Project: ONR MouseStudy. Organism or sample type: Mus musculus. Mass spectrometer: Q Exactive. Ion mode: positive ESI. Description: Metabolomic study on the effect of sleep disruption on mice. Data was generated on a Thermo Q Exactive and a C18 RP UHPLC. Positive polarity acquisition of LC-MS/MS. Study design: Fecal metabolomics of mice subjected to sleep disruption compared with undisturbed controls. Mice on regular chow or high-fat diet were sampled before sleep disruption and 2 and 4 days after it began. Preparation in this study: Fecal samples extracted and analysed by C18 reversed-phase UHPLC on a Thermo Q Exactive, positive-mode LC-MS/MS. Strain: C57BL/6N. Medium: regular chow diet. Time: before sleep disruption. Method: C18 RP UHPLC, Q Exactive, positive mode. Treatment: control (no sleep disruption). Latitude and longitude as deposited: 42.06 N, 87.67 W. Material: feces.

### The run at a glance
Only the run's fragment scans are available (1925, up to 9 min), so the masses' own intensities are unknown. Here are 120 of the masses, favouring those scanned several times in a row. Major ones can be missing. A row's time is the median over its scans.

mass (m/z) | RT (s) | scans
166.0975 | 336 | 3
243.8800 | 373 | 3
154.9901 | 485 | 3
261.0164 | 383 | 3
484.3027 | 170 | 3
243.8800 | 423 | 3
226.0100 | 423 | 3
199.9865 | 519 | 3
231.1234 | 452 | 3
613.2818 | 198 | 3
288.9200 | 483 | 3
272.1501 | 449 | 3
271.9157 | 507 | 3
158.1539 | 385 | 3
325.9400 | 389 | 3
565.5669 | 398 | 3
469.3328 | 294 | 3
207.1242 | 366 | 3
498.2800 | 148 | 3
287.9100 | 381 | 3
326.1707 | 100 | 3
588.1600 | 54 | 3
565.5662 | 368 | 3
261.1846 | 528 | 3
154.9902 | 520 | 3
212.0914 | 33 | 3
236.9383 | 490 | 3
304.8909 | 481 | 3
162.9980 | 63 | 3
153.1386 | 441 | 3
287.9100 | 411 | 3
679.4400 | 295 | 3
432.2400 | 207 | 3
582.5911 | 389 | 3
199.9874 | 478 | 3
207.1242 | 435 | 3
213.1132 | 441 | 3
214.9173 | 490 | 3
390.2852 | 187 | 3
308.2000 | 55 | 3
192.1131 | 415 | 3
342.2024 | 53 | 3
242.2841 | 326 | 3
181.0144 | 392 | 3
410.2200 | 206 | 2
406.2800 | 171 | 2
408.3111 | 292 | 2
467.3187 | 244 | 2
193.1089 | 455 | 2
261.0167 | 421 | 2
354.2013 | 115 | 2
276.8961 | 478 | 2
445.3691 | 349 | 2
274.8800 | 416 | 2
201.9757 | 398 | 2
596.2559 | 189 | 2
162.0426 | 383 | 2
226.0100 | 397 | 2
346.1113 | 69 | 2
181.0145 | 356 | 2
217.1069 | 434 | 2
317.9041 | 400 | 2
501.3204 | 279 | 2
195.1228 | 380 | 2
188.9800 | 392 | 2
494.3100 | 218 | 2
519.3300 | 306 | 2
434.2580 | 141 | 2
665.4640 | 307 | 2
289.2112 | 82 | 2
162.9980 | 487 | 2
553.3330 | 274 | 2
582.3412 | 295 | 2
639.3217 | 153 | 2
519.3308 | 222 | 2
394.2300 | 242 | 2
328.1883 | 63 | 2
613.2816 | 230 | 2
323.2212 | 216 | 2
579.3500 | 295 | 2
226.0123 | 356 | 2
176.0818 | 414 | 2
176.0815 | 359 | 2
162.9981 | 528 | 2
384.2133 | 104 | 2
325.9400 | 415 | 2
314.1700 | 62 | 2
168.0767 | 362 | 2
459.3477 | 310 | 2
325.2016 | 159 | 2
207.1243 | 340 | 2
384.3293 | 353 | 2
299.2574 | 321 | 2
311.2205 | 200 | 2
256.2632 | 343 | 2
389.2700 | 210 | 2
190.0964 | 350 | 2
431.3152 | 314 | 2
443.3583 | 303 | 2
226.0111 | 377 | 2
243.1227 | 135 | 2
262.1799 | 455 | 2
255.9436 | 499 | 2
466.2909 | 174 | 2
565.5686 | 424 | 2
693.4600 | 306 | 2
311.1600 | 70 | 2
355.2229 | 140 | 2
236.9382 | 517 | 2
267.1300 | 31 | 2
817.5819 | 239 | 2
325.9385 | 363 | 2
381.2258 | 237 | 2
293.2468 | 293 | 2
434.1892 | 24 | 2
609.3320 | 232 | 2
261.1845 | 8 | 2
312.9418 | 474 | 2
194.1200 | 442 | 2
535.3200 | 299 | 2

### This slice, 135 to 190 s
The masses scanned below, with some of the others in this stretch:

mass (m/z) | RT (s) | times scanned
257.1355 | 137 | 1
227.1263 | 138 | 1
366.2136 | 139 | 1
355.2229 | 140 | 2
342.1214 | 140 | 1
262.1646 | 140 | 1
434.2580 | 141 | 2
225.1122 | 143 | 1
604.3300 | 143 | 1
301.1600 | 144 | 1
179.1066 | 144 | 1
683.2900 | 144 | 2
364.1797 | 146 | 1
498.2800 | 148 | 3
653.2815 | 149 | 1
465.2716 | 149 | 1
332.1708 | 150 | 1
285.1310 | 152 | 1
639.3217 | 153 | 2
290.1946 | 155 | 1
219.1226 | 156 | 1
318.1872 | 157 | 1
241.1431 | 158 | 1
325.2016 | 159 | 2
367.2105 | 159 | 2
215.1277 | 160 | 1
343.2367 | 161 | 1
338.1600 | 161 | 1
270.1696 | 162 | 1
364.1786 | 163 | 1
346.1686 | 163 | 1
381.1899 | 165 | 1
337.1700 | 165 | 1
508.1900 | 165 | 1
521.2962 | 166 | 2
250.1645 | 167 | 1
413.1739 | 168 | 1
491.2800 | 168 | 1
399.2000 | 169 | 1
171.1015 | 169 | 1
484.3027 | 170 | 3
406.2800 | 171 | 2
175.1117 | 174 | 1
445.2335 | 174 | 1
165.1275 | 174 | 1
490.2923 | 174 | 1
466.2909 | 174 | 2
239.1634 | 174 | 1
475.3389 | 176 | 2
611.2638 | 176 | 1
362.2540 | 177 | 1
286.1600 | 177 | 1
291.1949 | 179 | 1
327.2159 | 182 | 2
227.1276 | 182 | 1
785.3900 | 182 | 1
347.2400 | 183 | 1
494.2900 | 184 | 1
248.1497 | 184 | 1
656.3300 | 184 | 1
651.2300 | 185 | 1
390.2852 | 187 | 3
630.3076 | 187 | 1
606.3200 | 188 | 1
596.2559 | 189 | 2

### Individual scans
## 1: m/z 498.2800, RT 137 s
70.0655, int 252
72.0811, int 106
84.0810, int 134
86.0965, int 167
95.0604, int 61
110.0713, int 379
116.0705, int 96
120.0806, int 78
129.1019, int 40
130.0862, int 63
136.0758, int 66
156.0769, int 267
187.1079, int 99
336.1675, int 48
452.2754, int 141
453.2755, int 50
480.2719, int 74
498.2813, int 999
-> Mass differences fit H2O to 480.2719, CH2O2 to 452.2754. Formula candidates: C24H40N3O8+, score 0.51. Top candidate: [M+H]+ of C24H39N3O8. If C24H40N3O8+: fragment formulas: 480.2719 C24H38N3O7+, 452.2754 C23H38N3O6+, 187.1079 C8H15N2O3+, 156.0769 C6H10N3O2+, 136.0758 C8H10NO+, 130.0862 C6H12NO2+, 129.1019 C6H13N2O+, 120.0806 C8H10N+, 116.0705 C5H10NO2+, 110.0713 C5H8N3+, 95.0604 C5H7N2+, 86.0965 C5H12N+, 84.0810 C5H10N+, 72.0811 C4H10N+, 70.0655 C4H8N+. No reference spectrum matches.

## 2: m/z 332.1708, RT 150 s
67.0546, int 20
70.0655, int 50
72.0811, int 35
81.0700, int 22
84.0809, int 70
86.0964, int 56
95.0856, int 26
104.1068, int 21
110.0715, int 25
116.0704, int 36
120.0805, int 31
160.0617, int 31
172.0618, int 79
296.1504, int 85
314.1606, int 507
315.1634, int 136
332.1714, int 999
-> C15H26NO7+ fits the precursor's mass; [M+H]+ of C15H25NO7. Structure not assigned.
Peak formulas, by exact mass:
67.0546 C5H7+
70.0655 C4H8N+
72.0811 C4H10N+
81.0700 C6H9+
84.0809 C5H10N+
86.0964 C5H12N+
95.0856 C7H11+
104.1068 C5H14NO+
116.0704 C5H10NO2+
120.0805 C8H10N+
160.0617 C6H10NO4+
172.0618 C7H10NO4+
296.1504 C15H22NO5+ (2 H2O lost)
314.1606 C15H24NO6+ (H2O lost)
332.1714 C15H26NO7+ precursor

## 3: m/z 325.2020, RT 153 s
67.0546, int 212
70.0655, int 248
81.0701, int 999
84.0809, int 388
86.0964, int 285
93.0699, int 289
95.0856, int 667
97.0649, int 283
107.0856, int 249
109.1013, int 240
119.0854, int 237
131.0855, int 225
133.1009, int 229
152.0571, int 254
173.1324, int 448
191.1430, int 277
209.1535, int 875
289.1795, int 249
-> Mass differences fit 2 H2O to 289.1795. By mass alone: 173.1324 C13H17+, 131.0855 C10H11+, 119.0854 C9H11+, 109.1013 C8H13+, 107.0856 C8H11+, 95.0856 C7H11+, 93.0699 C7H9+, 86.0964 C5H12N+, 84.0809 C5H10N+, 81.0701 C6H9+, 70.0655 C4H8N+, 67.0546 C5H7+. Often a marker: 86.0964 (leucine or isoleucine immonium), 84.0809 (lysine or pipecolate immonium), 70.0655 (proline immonium); isomers are possible. Formula candidates: C19H25N4O+, score 0.35. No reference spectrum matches.

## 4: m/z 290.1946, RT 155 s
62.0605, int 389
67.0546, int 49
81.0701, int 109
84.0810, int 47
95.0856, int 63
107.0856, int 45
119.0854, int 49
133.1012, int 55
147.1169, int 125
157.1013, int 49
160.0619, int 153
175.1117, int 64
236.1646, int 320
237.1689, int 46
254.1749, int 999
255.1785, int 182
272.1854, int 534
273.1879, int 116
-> C14H28NO5+; most likely C14H27NO5 as [M+H]+. No structure assigned.
Peak formulas, by exact mass:
62.0605 C2H8NO+
67.0546 C5H7+
81.0701 C6H9+
84.0810 C5H10N+
95.0856 C7H11+
107.0856 C8H11+
119.0854 C9H11+
147.1169 C11H15+
157.1013 C12H13+
175.1117 C12H15O+
236.1646 C14H22NO2+ (3 H2O lost)
254.1749 C14H24NO3+ (2 H2O lost)
272.1854 C14H26NO4+ (H2O lost)

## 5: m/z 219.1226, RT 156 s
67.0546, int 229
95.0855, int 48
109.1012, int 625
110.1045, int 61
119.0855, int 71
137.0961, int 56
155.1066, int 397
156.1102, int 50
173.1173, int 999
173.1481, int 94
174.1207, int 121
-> C10H19O5+; most likely C10H18O5 as [M+H]+. No structure assigned.
Possible structures for C10H18O5 [M+H]+ (probability):
2-Hydroxydecanedioic acid, O=C(O)CCCCCCCC(O)C(=O)O (0.44)
other (0.56)
Peak formulas, by exact mass:
67.0546 C5H7+
95.0855 C7H11+
109.1012 C8H13+
119.0855 C9H11+
137.0961 C9H13O+
155.1066 C9H15O2+ (CH2O2 + H2O lost)
173.1173 C9H17O3+ (CH2O2 lost)

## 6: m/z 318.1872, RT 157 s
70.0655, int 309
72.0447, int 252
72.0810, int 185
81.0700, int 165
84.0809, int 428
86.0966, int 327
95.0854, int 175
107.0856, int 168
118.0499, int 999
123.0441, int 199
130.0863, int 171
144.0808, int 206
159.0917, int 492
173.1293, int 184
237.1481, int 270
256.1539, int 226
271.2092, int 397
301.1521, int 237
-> By mass alone: 144.0808 C10H10N+, 118.0499 C4H8NO3+, 107.0856 C8H11+, 95.0854 C7H11+, 86.0966 C5H12N+, 84.0809 C5H10N+, 81.0700 C6H9+, 72.0810 C4H10N+, 72.0447 C3H6NO+, 70.0655 C4H8N+. Often a marker: 86.0966 (leucine or isoleucine immonium), 84.0809 (lysine or pipecolate immonium), 70.0655 (proline immonium); isomers are possible. No formula scored well. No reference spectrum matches.

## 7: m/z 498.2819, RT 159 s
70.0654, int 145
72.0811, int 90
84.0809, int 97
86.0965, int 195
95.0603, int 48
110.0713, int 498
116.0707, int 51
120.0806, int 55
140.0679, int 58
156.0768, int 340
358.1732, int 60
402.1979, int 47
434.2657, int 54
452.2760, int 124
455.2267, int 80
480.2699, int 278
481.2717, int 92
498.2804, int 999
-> Mass differences fit H2O to 480.2699, CH2O2 to 452.2760, CH2O2 + H2O to 434.2657. By mass alone: 120.0806 C8H10N+, 116.0707 C5H10NO2+, 95.0603 C5H7N2+, 86.0965 C5H12N+, 84.0809 C5H10N+, 72.0811 C4H10N+, 70.0654 C4H8N+. Often a marker: 86.0965 (leucine or isoleucine immonium), 84.0809 (lysine or pipecolate immonium), 70.0654 (proline immonium); isomers are possible. Formula candidates: C24H40N3O8+, score 0.34; C27H41NNaO6+, score 0.11. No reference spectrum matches.

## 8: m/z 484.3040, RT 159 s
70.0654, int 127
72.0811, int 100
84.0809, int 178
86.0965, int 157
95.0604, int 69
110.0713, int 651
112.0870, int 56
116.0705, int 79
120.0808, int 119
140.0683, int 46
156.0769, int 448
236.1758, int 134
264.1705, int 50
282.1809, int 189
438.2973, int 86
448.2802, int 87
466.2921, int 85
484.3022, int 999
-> Ion formula probably C24H42N3O7+.
Peak formulas, by exact mass:
70.0654 C4H8N+
72.0811 C4H10N+
84.0809 C5H10N+
86.0965 C5H12N+
95.0604 C5H7N2+
110.0713 C5H8N3+
112.0870 C5H10N3+
116.0705 C5H10NO2+
120.0808 C8H10N+
156.0769 C6H10N3O2+
236.1758 C13H22N3O+
264.1705 C14H22N3O2+
282.1809 C14H24N3O3+
438.2973 C23H40N3O5+ (CH2O2 lost)
448.2802 C24H38N3O5+ (2 H2O lost)
466.2921 C24H40N3O6+ (H2O lost)
484.3022 C24H42N3O7+ precursor

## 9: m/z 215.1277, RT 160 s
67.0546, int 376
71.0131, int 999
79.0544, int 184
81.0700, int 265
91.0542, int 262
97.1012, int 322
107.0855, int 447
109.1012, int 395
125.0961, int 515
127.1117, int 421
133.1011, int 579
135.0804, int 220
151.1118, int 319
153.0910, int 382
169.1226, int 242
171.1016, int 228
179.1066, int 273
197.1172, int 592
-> Composition C11H19O4+; not identified further.
Peak formulas, by exact mass:
67.0546 C5H7+
71.0131 C3H3O2+
79.0544 C6H7+
81.0700 C6H9+
91.0542 C7H7+
97.1012 C7H13+
107.0855 C8H11+
109.1012 C8H13+
125.0961 C8H13O+ (C3H6O3 lost)
127.1117 C8H15O+ (C3H4O3 lost)
135.0804 C9H11O+
151.1118 C10H15O+ (CH2O2 + H2O lost)
153.0910 C9H13O2+ (C2H6O2 lost)
169.1226 C10H17O2+ (CH2O2 lost)
171.1016 C9H15O3+ (C2H4O lost)
179.1066 C11H15O2+ (2 H2O lost)
197.1172 C11H17O3+ (H2O lost)

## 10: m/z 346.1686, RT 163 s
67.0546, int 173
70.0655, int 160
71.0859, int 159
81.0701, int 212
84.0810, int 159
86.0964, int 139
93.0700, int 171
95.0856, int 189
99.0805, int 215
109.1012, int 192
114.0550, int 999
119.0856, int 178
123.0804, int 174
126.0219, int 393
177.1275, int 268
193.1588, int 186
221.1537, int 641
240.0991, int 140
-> Ion formula probably C16H28NO5S+. A better scan would help confirm this.
Peak formulas, by exact mass:
67.0546 C5H7+
70.0655 C4H8N+
71.0859 C5H11+
81.0701 C6H9+
84.0810 C5H10N+
86.0964 C5H12N+
93.0700 C7H9+
95.0856 C7H11+
99.0805 C6H11O+
109.1012 C8H13+
114.0550 C5H8NO2+
119.0856 C9H11+
123.0804 C8H11O+
126.0219 C2H8NO3S+
177.1275 C12H17O+
193.1588 C13H21O+
221.1537 C14H21O2+
240.0991 C12H16O5+•

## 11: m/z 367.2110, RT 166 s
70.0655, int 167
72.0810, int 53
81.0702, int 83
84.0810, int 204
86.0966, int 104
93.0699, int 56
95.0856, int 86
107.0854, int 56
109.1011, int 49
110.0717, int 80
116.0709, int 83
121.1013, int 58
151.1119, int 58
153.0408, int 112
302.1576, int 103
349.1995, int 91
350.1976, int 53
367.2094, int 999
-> Mass differences fit H2O to 349.1995. By mass alone: 116.0709 C5H10NO2+, 109.1011 C8H13+, 107.0854 C8H11+, 95.0856 C7H11+, 93.0699 C7H9+, 86.0966 C5H12N+, 84.0810 C5H10N+, 81.0702 C6H9+, 72.0810 C4H10N+, 70.0655 C4H8N+. Often a marker: 86.0966 (leucine or isoleucine immonium), 84.0810 (lysine or pipecolate immonium), 70.0655 (proline immonium); isomers are possible. No formula scored well. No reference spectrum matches.

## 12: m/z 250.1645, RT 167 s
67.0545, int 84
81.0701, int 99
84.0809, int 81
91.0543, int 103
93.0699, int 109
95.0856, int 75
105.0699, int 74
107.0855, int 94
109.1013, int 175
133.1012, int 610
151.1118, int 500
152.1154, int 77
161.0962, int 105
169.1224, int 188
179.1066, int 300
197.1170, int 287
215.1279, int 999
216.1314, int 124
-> Composition C11H24NO5+; not identified further.
Peak formulas, by exact mass:
67.0545 C5H7+
81.0701 C6H9+
91.0543 C7H7+
93.0699 C7H9+
95.0856 C7H11+
105.0699 C8H9+
107.0855 C8H11+
109.1013 C8H13+
151.1118 C10H15O+
161.0962 C11H13O+
169.1224 C10H17O2+
179.1066 C11H15O2+
197.1170 C11H17O3+ (2 H2O + NH3 lost)
215.1279 C11H19O4+ (H2O + NH3 lost)

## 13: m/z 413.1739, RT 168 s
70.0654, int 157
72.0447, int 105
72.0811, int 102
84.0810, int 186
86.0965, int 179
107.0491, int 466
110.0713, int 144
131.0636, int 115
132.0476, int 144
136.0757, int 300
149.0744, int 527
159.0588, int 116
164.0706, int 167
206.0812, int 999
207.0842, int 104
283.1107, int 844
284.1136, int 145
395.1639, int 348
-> C19H29N2O6S+; most likely C19H28N2O6S as [M+H]+. No structure assigned.
Possible structures for C19H28N2O6S [M+H]+ (probability):
CC(C)(CO)C(O)C(=O)NCCC(=O)NCCSC(=O)Cc1ccc(O)cc1 (in silico) (0.17)
other (0.83)
Peak formulas, by exact mass:
70.0654 C4H8N+
72.0447 C3H6NO+
72.0811 C4H10N+
84.0810 C5H10N+
86.0965 C5H12N+
107.0491 C7H7O+
131.0636 C5H11N2S+
132.0476 C5H10NOS+
136.0757 C8H10NO+
149.0744 C5H13N2OS+
159.0588 C6H11N2OS+
164.0706 C9H10NO2+
206.0812 C11H12NO3+
283.1107 C13H19N2O3S+
395.1639 C19H27N2O5S+ (H2O lost)

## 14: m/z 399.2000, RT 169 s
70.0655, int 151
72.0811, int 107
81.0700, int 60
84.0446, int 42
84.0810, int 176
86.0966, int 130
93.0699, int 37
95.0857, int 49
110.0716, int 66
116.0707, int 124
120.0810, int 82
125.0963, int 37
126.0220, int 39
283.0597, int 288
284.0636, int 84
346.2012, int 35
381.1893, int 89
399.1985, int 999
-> Mass differences fit H2O to 381.1893. By mass alone: 120.0810 C8H10N+, 116.0707 C5H10NO2+, 95.0857 C7H11+, 93.0699 C7H9+, 86.0966 C5H12N+, 84.0810 C5H10N+, 84.0446 C4H6NO+, 81.0700 C6H9+, 72.0811 C4H10N+, 70.0655 C4H8N+. Often a marker: 120.0810 (phenylalanine immonium), 86.0966 (leucine or isoleucine immonium), 84.0810 (lysine or pipecolate immonium); isomers are possible. No formula scored well. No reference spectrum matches.

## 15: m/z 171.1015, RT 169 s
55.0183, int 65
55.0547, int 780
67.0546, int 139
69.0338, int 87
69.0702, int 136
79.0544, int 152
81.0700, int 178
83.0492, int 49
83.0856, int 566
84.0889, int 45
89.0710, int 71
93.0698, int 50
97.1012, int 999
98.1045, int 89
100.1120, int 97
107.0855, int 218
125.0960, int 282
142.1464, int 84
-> Composition C9H15O3+; not identified further. Likely class: Lactones.
Peak formulas, by exact mass:
55.0183 C3H3O+
55.0547 C4H7+
67.0546 C5H7+
69.0338 C4H5O+
69.0702 C5H9+
79.0544 C6H7+ (C3H8O3 lost)
81.0700 C6H9+ (C3H6O3 lost)
83.0492 C5H7O+ (C4H8O2 lost)
83.0856 C6H11+ (C3H4O3 lost)
93.0698 C7H9+ (C2H6O3 lost)
97.1012 C7H13+ (C2H2O3 lost)
107.0855 C8H11+ (CH2O2 + H2O lost)
125.0960 C8H13O+ (CH2O2 lost)

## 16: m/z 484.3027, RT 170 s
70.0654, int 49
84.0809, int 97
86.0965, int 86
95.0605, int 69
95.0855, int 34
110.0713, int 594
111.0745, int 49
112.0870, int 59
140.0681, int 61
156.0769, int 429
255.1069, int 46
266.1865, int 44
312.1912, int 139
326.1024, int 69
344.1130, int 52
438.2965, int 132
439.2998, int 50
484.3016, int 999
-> Ion formula probably C24H42N3O7+.
Peak formulas, by exact mass:
70.0654 C4H8N+
84.0809 C5H10N+
86.0965 C5H12N+
95.0605 C5H7N2+
95.0855 C7H11+
110.0713 C5H8N3+
112.0870 C5H10N3+
156.0769 C6H10N3O2+
266.1865 C14H24N3O2+
312.1912 C15H26N3O4+
438.2965 C23H40N3O5+ (CH2O2 lost)
484.3016 C24H42N3O7+ precursor

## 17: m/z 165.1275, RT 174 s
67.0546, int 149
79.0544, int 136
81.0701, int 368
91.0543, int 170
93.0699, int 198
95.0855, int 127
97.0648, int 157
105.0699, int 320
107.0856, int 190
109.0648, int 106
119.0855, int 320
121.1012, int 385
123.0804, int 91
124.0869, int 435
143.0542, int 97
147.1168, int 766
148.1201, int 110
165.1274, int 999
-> Composition C11H17O+; not identified further. May be an in-source fragment.
Peak formulas, by exact mass:
67.0546 C5H7+ (C6H10O lost)
79.0544 C6H7+ (C5H10O lost)
81.0701 C6H9+ (C5H8O lost)
91.0543 C7H7+ (C4H10O lost)
93.0699 C7H9+ (C4H8O lost)
95.0855 C7H11+ (C4H6O lost)
97.0648 C6H9O+ (C5H8 lost)
105.0699 C8H9+ (C3H8O lost)
107.0856 C8H11+ (C3H6O lost)
109.0648 C7H9O+ (C4H8 lost)
119.0855 C9H11+ (C2H6O lost)
123.0804 C8H11O+ (C3H6 lost)
147.1168 C11H15+ (H2O lost)
165.1274 C11H17O+ precursor

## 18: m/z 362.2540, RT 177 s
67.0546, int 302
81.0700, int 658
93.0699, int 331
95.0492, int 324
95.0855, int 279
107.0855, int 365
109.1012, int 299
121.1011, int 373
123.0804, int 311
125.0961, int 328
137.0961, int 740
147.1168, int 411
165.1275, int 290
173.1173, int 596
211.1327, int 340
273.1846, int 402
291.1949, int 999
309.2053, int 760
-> Composition C18H36NO6+; not identified further.
Peak formulas, by exact mass:
67.0546 C5H7+
81.0700 C6H9+
93.0699 C7H9+
95.0492 C6H7O+
95.0855 C7H11+
107.0855 C8H11+
109.1012 C8H13+
123.0804 C8H11O+
125.0961 C8H13O+
137.0961 C9H13O+
147.1168 C11H15+
165.1275 C11H17O+
173.1173 C9H17O3+
273.1846 C18H25O2+
291.1949 C18H27O3+
309.2053 C18H29O4+ (2 H2O + NH3 lost)

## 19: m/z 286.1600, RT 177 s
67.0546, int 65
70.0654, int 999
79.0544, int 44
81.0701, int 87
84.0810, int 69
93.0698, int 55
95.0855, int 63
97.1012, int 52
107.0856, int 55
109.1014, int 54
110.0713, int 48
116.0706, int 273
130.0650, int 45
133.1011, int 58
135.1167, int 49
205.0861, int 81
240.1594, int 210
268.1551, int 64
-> By mass alone: 116.0706 C5H10NO2+, 109.1014 C8H13+, 107.0856 C8H11+, 97.1012 C7H13+, 95.0855 C7H11+, 93.0698 C7H9+, 84.0810 C5H10N+, 81.0701 C6H9+, 70.0654 C4H8N+, 67.0546 C5H7+. Often a marker: 70.0654 (proline immonium); isomers are possible. No formula scored well. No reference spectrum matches.

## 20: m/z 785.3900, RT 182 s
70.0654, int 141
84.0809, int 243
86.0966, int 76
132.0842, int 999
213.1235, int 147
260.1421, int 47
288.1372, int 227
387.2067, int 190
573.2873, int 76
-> By mass alone: 86.0966 C5H12N+, 84.0809 C5H10N+, 70.0654 C4H8N+. Often a marker: 84.0809 (lysine or pipecolate immonium); isomers are possible. No formula scored well. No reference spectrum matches.

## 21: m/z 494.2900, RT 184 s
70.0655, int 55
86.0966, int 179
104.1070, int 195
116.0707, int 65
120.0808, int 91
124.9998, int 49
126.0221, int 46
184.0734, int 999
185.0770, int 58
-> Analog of PC 16:0; mass difference -16.0313, -CH4. (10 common, 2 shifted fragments) So [M+H]+ of C23H44NO8P. Treat the relationship as a lead only.
Peak formulas, by exact mass:
70.0655 C4H8N+
86.0966 C5H12N+
104.1070 C5H14NO+
116.0707 C5H10NO2+
124.9998 C2H6O4P+
184.0734 C5H15NO4P+

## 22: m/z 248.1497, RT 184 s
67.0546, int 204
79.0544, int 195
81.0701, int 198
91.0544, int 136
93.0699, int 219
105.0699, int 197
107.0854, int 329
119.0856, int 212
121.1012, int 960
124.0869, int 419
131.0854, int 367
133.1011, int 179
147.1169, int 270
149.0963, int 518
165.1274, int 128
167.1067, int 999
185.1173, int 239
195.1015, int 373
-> C11H22NO5+; most likely C11H18O5 as [M+NH4]+. No structure assigned.
Peak formulas, by exact mass:
67.0546 C5H7+
79.0544 C6H7+
81.0701 C6H9+
91.0544 C7H7+
93.0699 C7H9+
105.0699 C8H9+
107.0854 C8H11+
119.0856 C9H11+
131.0854 C10H11+
149.0963 C10H13O+
167.1067 C10H15O2+
185.1173 C10H17O3+ (CH5NO2 lost)
195.1015 C11H15O3+ (2 H2O + NH3 lost)

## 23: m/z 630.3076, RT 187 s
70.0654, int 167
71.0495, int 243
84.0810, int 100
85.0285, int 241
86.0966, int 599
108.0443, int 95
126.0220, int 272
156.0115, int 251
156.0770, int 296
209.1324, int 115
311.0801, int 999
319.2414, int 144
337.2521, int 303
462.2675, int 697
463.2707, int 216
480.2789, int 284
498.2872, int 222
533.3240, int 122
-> Composition C26H52N3O10S2+; not identified further. This ion alone may not settle the call.
Peak formulas, by exact mass:
70.0654 C4H8N+
71.0495 C4H7O+
84.0810 C5H10N+
85.0285 C4H5O2+
86.0966 C5H12N+
108.0443 C6H6NO+
126.0220 C2H8NO3S+
156.0115 C6H6NO2S+
156.0770 C6H10N3O2+
498.2872 C21H44N3O8S+
533.3240 C26H49N2O7S+ (H3NO3S lost)

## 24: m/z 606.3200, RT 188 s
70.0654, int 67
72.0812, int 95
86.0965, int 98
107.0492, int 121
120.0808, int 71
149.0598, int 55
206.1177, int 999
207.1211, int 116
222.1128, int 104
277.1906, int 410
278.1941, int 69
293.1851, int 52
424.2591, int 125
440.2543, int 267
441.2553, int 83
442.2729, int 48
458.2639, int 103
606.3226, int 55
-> Ion formula probably C34H44N3O7+.
Possible structures for C34H43N3O7 [M+H]+ (probability):
O=C(CCc1ccc(O)cc1)NCCCCN(CCCNC(=O)CCc1ccc(O)cc1)C(=O)CCc1ccc(O)c(O)c1 (in silico) (0.06)
O=C(CCc1ccc(O)c(O)c1)NCCCCN(CCCNC(=O)CCc1ccc(O)cc1)C(=O)CCc1ccc(O)cc1 (in silico) (0.04)
other (0.90)
Peak formulas, by exact mass:
70.0654 C4H8N+
72.0812 C4H10N+
86.0965 C5H12N+
107.0492 C7H7O+
120.0808 C8H10N+
149.0598 C9H9O2+
206.1177 C12H16NO2+
222.1128 C12H16NO3+
277.1906 C16H25N2O2+
293.1851 C16H25N2O3+
424.2591 C25H34N3O3+
440.2543 C25H34N3O4+
458.2639 C25H36N3O5+
606.3226 C34H44N3O7+ precursor

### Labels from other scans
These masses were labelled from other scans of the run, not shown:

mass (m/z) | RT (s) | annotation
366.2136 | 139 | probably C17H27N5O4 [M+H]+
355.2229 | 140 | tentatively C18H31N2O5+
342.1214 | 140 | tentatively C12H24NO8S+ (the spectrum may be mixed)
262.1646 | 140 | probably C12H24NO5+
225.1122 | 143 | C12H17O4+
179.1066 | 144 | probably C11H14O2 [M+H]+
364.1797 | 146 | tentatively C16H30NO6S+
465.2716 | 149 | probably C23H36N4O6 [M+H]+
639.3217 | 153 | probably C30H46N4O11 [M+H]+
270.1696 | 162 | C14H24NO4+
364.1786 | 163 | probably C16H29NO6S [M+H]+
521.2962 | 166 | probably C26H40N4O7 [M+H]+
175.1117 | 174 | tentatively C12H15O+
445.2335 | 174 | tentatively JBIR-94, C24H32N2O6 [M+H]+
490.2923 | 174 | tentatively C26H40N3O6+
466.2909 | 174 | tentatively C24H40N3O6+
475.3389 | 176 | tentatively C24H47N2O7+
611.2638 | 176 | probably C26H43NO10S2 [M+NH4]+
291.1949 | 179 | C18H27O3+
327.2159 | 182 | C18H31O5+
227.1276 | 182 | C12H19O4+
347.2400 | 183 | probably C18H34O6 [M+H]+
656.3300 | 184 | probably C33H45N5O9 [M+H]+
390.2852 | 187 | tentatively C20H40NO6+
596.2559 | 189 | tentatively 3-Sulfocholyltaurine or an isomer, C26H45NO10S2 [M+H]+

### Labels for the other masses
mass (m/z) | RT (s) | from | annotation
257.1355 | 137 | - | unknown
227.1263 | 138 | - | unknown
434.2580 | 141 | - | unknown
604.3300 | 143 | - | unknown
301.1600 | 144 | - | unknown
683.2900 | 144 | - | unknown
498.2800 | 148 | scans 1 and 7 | unknown
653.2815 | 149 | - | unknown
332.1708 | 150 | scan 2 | probably C15H25NO7 [M+H]+
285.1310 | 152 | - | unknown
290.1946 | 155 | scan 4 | probably C14H27NO5 [M+H]+
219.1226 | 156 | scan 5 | probably C10H18O5 [M+H]+
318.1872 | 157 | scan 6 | unknown
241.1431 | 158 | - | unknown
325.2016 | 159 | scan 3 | unknown
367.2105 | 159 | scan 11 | unknown
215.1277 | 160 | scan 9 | C11H19O4+
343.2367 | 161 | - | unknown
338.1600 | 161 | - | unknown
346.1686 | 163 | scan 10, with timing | probably [M+H-H2O]+ of the molecule that gives 364.1786 (C16H29NO6S)
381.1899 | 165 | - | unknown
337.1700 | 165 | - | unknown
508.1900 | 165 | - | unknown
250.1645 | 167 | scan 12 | C11H24NO5+
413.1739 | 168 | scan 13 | probably C19H28N2O6S [M+H]+
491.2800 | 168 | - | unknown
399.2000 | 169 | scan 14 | unknown
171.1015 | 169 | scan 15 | C9H15O3+
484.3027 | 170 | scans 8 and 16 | tentatively C24H42N3O7+
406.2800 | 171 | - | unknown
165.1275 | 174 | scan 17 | C11H17O+
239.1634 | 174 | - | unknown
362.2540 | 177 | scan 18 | C18H36NO6+
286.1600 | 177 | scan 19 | unknown
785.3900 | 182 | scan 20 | unknown
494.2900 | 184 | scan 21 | probably C23H44NO8P [M+H]+
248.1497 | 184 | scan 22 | probably C11H18O5 [M+NH4]+
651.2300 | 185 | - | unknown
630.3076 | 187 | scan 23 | probably C26H52N3O10S2+
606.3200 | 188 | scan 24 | tentatively C34H44N3O7+

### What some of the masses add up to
- At 163 s, 2 masses probably come from one molecule, C16H29NO6S: 364.1786 [M+H]+ and 346.1686 [M+H-H2O]+.